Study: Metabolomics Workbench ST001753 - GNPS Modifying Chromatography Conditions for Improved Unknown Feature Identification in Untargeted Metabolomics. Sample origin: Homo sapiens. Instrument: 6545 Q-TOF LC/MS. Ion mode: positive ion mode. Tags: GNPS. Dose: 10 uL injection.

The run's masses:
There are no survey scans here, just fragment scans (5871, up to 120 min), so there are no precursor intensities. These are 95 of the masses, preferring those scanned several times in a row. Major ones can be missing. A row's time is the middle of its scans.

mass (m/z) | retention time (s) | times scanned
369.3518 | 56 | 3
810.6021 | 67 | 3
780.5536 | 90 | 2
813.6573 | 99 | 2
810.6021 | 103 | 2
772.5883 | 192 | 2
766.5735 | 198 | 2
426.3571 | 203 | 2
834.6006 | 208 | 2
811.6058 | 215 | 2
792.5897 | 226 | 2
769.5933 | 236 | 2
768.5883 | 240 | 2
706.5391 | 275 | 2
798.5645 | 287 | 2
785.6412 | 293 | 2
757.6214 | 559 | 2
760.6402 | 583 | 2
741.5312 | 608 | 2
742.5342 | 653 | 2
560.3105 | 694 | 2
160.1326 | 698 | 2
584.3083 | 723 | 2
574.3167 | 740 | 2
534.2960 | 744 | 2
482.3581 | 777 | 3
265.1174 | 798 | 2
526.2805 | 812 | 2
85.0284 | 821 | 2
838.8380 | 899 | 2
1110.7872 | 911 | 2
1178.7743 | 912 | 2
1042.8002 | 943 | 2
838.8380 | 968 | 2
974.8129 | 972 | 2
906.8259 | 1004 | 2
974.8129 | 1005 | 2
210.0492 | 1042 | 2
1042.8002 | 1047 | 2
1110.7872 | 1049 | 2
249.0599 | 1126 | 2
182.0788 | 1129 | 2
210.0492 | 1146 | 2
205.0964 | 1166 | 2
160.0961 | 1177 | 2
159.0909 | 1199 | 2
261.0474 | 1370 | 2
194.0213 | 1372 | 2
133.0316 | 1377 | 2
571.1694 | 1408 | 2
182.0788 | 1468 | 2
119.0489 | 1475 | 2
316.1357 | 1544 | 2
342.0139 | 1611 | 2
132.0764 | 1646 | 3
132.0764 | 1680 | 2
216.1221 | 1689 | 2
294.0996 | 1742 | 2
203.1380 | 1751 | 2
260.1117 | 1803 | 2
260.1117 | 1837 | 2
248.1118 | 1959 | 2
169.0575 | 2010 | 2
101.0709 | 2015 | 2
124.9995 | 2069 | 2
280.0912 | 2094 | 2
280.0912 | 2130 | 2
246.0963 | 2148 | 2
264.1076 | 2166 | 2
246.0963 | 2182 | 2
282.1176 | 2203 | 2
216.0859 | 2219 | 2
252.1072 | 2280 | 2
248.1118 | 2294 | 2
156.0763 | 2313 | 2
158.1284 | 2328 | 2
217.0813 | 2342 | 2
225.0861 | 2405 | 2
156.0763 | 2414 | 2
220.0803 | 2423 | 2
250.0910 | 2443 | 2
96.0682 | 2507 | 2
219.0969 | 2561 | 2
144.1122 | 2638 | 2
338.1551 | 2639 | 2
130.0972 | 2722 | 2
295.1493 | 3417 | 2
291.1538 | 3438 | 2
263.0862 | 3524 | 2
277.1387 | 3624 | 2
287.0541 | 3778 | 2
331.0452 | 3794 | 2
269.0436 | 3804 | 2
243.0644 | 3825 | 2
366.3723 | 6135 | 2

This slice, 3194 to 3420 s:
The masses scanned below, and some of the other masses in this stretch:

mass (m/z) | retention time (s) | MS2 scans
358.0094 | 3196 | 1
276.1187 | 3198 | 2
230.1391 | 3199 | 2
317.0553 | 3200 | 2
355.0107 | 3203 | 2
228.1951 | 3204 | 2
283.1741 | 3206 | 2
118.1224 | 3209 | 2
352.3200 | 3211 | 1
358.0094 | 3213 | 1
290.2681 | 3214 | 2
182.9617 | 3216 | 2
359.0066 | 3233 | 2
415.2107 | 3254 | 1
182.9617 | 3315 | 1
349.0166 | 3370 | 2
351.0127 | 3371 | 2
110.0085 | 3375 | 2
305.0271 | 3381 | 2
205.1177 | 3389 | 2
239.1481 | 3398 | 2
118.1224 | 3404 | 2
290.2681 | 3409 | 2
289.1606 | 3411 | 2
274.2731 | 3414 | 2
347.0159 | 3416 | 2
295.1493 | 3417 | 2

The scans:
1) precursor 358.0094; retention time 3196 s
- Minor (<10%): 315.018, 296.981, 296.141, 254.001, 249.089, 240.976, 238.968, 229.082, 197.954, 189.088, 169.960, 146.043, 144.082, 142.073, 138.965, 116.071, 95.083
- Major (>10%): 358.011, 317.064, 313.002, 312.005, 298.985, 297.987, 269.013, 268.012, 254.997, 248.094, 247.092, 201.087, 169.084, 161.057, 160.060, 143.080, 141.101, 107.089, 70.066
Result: Neutral losses: CH2O2 to 312.005. Fragments with one fitting formula: 116.071 C5H10NO2+, 70.066 C4H8N+. Possible markers: 70.066 (proline immonium).

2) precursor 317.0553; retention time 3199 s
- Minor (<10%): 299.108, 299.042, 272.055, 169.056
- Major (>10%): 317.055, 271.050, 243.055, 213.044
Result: Neutral losses: CH2O2 to 271.050, C2H2O3 to 243.055. Candidate ion formulas, none certain: C10H13N4O6S+, score 0.18.

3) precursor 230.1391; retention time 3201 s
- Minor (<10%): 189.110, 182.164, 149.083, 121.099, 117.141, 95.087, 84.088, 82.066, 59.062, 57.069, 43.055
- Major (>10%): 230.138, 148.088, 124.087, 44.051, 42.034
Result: Tentative composition C12H16N5+.
Peaks: 42.034 C2H4N+ loss of C10H12N4; 43.055 C3H7+ loss of C9H9N5; 57.069 C4H9+ loss of C8H7N5; 82.066 C5H8N+ loss of C7H8N4; 95.087 C7H11+ loss of C5H5N5; 124.087 C6H10N3+ loss of C6H6N2; 148.088 C8H10N3+ loss of C4H6N2; 230.138 C12H16N5+ (precursor)

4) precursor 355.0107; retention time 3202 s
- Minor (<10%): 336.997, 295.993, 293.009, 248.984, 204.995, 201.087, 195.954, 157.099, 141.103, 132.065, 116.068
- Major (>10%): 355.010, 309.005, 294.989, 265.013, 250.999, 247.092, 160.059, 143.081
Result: Neutral losses: CH2O2 to 309.005, C2H4O2 to 294.989. Fragments with one fitting formula: 143.081 C6H11N2O2+, 141.103 C7H13N2O+, 132.065 C5H10NO3+.

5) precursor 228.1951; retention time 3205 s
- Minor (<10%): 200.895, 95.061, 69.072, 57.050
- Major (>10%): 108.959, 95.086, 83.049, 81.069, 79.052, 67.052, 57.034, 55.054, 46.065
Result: Ion C13H26NO2+, likely [M+H]+ of C13H25NO2; structure open.
Peaks: 46.065 C2H8N+ loss of C11H18O2; 55.054 C4H7+ loss of C9H19NO2; 57.034 C3H5O+ loss of C10H21NO; 81.069 C6H9+ loss of C7H17NO2; 83.049 C5H7O+ loss of C8H19NO; 95.086 C7H11+ loss of C6H15NO2

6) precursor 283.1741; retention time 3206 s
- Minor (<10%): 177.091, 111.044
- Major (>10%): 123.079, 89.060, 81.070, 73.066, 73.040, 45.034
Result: [M+H]+ of C12H26O7, probably Hexaethylene glycol, OCCOCCOCCOCCOCCOCCO. Likely class: Organooxygen compounds.
Peaks: 45.034 C2H5O+; 73.066 C4H9O+; 81.070 C6H9+; 89.060 C4H9O2+ from *CCOCCO; 111.044 C6H7O2+; 123.079 C8H11O+
Structure candidates for C12H26O7 [M+H]+, most likely first: Hexaethylene glycol, OCCOCCOCCOCCOCCOCCO 85%; other 15%

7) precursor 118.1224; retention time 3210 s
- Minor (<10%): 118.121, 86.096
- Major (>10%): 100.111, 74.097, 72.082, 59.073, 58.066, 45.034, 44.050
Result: [M+H]+ of C6H15NO, probably N,N-Diethylethanolamine, CCN(CC)CCO. Likely class: Organonitrogen compounds.
Peaks: 44.050 C2H6N+ loss of C4H10O; 45.034 C2H5O+ loss of C4H11N; 58.066 C3H8N+ loss of C3H8O; 72.082 C4H10N+ loss of C2H6O; 74.097 C4H12N+ loss of C2H4O; 86.096 C5H12N+ loss of CH4O; 100.111 C6H14N+ loss of H2O; 118.121 C6H16NO+ (precursor)
Structure candidates for C6H15NO [M+H]+, most likely first: N,N-Diethylethanolamine, CCN(CC)CCO 80%; other 20%

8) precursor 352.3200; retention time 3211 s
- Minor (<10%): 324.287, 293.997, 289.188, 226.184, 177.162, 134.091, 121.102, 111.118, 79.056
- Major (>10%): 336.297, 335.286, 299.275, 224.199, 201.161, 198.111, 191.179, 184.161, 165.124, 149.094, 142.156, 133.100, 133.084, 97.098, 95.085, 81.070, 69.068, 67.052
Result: Tentative composition C22H42NO2+.

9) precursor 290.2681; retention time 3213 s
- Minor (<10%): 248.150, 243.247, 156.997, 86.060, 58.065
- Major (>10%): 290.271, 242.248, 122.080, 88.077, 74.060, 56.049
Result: [M+H]+ of C16H35NO3; a weak lead is N,N-bis(2-hydroxyethyl)dodecan-1-amine oxide, CCCCCCCCCCCC[N+]([O-])(CCO)CCO or something close to it. Likely class: Organonitrogen compounds.
Peaks: 56.049 C3H6N+; 58.065 C3H8N+; 74.060 C3H8NO+; 86.060 C4H8NO+; 88.077 C4H10NO+; 122.080 C4H12NO3+ loss of C12H24; 242.248 C15H32NO+ loss of CH4O2; 290.271 C16H36NO3+ (precursor)
Structure candidates for C16H35NO3 [M+H]+, most likely first: N,N-bis(2-hydroxyethyl)dodecan-1-amine oxide, CCCCCCCCCCCC[N+]([O-])(CCO)CCO 30%; other 70%

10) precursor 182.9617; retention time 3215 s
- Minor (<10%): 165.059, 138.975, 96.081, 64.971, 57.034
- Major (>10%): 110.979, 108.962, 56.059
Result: Reads as inorganic or metal-containing ion. This scan alone may not settle the call.

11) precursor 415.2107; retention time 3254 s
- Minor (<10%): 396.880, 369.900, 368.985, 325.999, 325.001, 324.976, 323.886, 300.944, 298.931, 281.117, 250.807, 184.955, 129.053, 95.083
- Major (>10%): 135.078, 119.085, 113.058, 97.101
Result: Tentative composition C24H31O6+.
Peaks: 97.101 C7H13+; 119.085 C9H11+; 281.117 C18H17O3+ loss of C6H14O3
Structure candidates for C24H30O6 [M+H]+, most likely first: CCc1ccc(C2OC3COC(c4ccc(CC)cc4)OC3C(C(O)CO)O2)cc1 14%; Dimethyldibenzylidene sorbitol, Cc1ccc(C2OC3COC(c4ccc(C)c(C)c4)OC3C(C(O)CO)O2)cc1C 11%; other 75%

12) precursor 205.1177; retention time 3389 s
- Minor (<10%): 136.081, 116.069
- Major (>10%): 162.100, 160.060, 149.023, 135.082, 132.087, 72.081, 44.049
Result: Ion C8H17N2O4+, likely [M+H]+ of C8H16N2O4; structure open. Likely class: Carboxylic acids and derivatives.
Peaks: 44.049 C2H6N+ loss of C6H11NO4; 72.081 C4H10N+ loss of C4H7NO4; 160.060 C6H10NO4+ loss of C2H7N

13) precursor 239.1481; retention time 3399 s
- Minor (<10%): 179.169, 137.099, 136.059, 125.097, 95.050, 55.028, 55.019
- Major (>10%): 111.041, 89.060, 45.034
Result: [M+H]+ of C10H22O6; probably pentaethylene glycol, OCCOCCOCCOCCOCCO or a near isomer. Likely class: Organooxygen compounds.
Peaks: 45.034 C2H5O+ loss of C8H18O5; 55.019 C3H3O+; 89.060 C4H9O2+ loss of C6H14O4; 95.050 C6H7O+; 125.097 C8H13O+
Structure candidates for C10H22O6 [M+H]+, most likely first: pentaethylene glycol, OCCOCCOCCOCCOCCO 37%; other 63%

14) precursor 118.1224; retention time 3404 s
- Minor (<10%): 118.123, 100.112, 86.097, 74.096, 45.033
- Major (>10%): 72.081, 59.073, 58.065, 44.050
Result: [M+H]+ of C6H15NO, probably N,N-Diethylethanolamine, CCN(CC)CCO. Likely class: Organonitrogen compounds.
Peaks: 44.050 C2H6N+ loss of C4H10O; 45.033 C2H5O+ loss of C4H11N; 58.065 C3H8N+ loss of C3H8O; 72.081 C4H10N+ loss of C2H6O; 74.096 C4H12N+ loss of C2H4O; 86.097 C5H12N+ loss of CH4O; 100.112 C6H14N+ loss of H2O; 118.123 C6H16NO+ (precursor)
Structure candidates for C6H15NO [M+H]+, most likely first: N,N-Diethylethanolamine, CCN(CC)CCO 80%; other 20%

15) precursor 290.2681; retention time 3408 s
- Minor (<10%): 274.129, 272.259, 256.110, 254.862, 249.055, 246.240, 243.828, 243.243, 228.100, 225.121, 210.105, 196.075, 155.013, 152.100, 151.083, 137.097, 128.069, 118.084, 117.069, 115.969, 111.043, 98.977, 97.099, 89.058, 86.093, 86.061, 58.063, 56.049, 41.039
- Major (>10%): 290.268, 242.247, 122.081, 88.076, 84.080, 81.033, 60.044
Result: Tentative composition C16H36NO3+.
Peaks: 41.039 C3H5+; 56.049 C3H6N+; 60.044 C2H6NO+; 81.033 C5H5O+; 84.080 C5H10N+; 86.061 C4H8NO+; 88.076 C4H10NO+; 122.081 C4H12NO3+ loss of C12H24; 137.097 C9H13O+; 242.247 C15H32NO+ loss of CH4O2; 272.259 C16H34NO2+ loss of H2O; 290.268 C16H36NO3+ (precursor)
Structure candidates, most likely first: 16-hydroxypalmitic acid, O=C(O)CCCCCCCCCCCCCCCO as [M+NH4]+ 26%; N,N-bis(2-hydroxyethyl)dodecan-1-amine oxide, CCCCCCCCCCCC[N+]([O-])(CCO)CCO as [M+H]+ 6%; other 68%

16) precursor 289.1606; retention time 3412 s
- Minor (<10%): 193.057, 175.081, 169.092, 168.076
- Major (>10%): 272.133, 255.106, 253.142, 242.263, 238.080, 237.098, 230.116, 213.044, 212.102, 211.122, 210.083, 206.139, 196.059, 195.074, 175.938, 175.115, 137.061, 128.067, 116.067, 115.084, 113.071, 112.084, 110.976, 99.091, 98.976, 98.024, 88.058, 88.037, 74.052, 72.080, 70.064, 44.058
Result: Neutral losses: NH3 to 272.133. Fragments with one fitting formula: 99.091 C5H11N2+, 72.080 C4H10N+, 70.064 C4H8N+. Possible markers: 70.064 (proline immonium). Candidate ion formulas, none certain: C10H21N6O4+, score 0.34.

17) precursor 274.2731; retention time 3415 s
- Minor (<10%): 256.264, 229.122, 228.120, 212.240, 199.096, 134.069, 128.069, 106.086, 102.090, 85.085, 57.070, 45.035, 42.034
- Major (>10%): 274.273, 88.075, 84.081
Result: [M+H]+ of C16H35NO2; probably Lauryldiethanolamine, CCCCCCCCCCCCN(CCO)CCO or a near isomer. Likely class: Organonitrogen compounds.
Peaks: 42.034 C2H4N+; 57.070 C4H9+; 84.081 C5H10N+; 88.075 C4H10NO+ loss of C12H26O; 102.090 C5H12NO+ loss of C11H24O; 106.086 C4H12NO2+ loss of C12H24; 256.264 C16H34NO+ loss of H2O; 274.273 C16H36NO2+ (precursor)

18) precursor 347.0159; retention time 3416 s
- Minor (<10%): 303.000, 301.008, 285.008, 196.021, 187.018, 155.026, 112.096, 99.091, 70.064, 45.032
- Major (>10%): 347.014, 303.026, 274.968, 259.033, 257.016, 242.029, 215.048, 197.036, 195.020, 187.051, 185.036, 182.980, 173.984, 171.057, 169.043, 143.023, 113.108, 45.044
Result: Neutral losses: CO2 to 303.026. Fragments with one fitting formula: 113.108 C6H13N2+. Candidate ion formulas, none certain: C13H17BrClN2O2+, score 0.09.

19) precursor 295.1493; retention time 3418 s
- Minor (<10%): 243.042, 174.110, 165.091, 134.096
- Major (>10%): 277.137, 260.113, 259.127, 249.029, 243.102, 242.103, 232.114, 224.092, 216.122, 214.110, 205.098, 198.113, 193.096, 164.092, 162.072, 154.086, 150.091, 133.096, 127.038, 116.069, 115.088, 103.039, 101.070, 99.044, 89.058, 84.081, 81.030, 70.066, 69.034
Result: Tentative composition C11H23N2O7+.
Peaks: 69.034 C4H5O+; 84.081 C5H10N+; 99.044 C5H7O2+ loss of C6H16N2O5; 103.039 C4H7O3+ loss of C7H16N2O4; 127.038 C6H7O3+; 133.096 C5H13N2O2+ loss of C6H10O5; 150.091 C9H12NO+; 154.086 C8H12NO2+; 164.092 C6H14NO4+ loss of C5H9NO3; 165.091 C10H13O2+; 193.096 C10H13N2O2+; 198.113 C10H16NO3+; 205.098 C11H13N2O2+; 216.122 C10H18NO4+ loss of CH5NO3; 224.092 C11H14NO4+; 242.103 C11H16NO5+ loss of 2 H2O + NH3; 259.127 C11H19N2O5+ loss of 2 H2O; 260.113 C11H18NO6+ loss of H2O + NH3; 277.137 C11H21N2O6+ loss of H2O

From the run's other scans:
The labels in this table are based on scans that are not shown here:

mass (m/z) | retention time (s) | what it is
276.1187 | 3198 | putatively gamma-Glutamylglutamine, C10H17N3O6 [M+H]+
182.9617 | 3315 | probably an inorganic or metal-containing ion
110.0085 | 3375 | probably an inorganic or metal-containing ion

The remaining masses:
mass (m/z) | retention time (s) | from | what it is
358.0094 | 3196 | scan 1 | no label
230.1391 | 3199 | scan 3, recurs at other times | tentatively C12H16N5+ (perhaps background, or a peak's tail)
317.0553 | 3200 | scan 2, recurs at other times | no label (perhaps background, or a peak's tail)
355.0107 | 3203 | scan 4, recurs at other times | no label (perhaps background, or a peak's tail)
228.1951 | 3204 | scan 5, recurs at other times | probably C13H25NO2 [M+H]+ (perhaps background, or a peak's tail)
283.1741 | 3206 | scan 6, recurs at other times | likely Hexaethylene glycol, C12H26O7 [M+H]+, usually a lab contaminant (perhaps background, or a peak's tail)
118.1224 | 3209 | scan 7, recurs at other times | likely N,N-Diethylethanolamine, C6H15NO [M+H]+, usually a lab contaminant (perhaps background, or a peak's tail)
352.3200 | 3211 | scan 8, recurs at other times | tentatively C22H42NO2+ (perhaps background, or a peak's tail)
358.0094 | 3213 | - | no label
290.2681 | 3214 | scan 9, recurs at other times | tentatively N,N-bis(2-hydroxyethyl)dodecan-1-amine oxide or an isomer, C16H35NO3 [M+H]+, usually a lab contaminant (perhaps background, or a peak's tail)
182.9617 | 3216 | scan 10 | probably an inorganic or metal-containing ion
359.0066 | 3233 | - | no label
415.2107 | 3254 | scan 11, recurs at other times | tentatively C24H31O6+ (perhaps background, or a peak's tail)
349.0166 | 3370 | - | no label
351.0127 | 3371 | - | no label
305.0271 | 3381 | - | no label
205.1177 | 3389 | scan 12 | probably C8H16N2O4 [M+H]+
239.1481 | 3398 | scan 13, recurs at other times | likely pentaethylene glycol or an isomer, C10H22O6 [M+H]+, usually a lab contaminant (perhaps background, or a peak's tail)
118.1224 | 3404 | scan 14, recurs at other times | likely N,N-Diethylethanolamine, C6H15NO [M+H]+, usually a lab contaminant (perhaps background, or a peak's tail)
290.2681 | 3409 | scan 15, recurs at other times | tentatively C16H36NO3+ (perhaps background, or a peak's tail)
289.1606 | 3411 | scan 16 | no label
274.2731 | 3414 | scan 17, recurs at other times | likely Lauryldiethanolamine or an isomer, C16H35NO2 [M+H]+, usually a lab contaminant (perhaps background, or a peak's tail)
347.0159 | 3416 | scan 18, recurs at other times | no label (perhaps background, or a peak's tail)
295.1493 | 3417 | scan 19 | tentatively C11H23N2O7+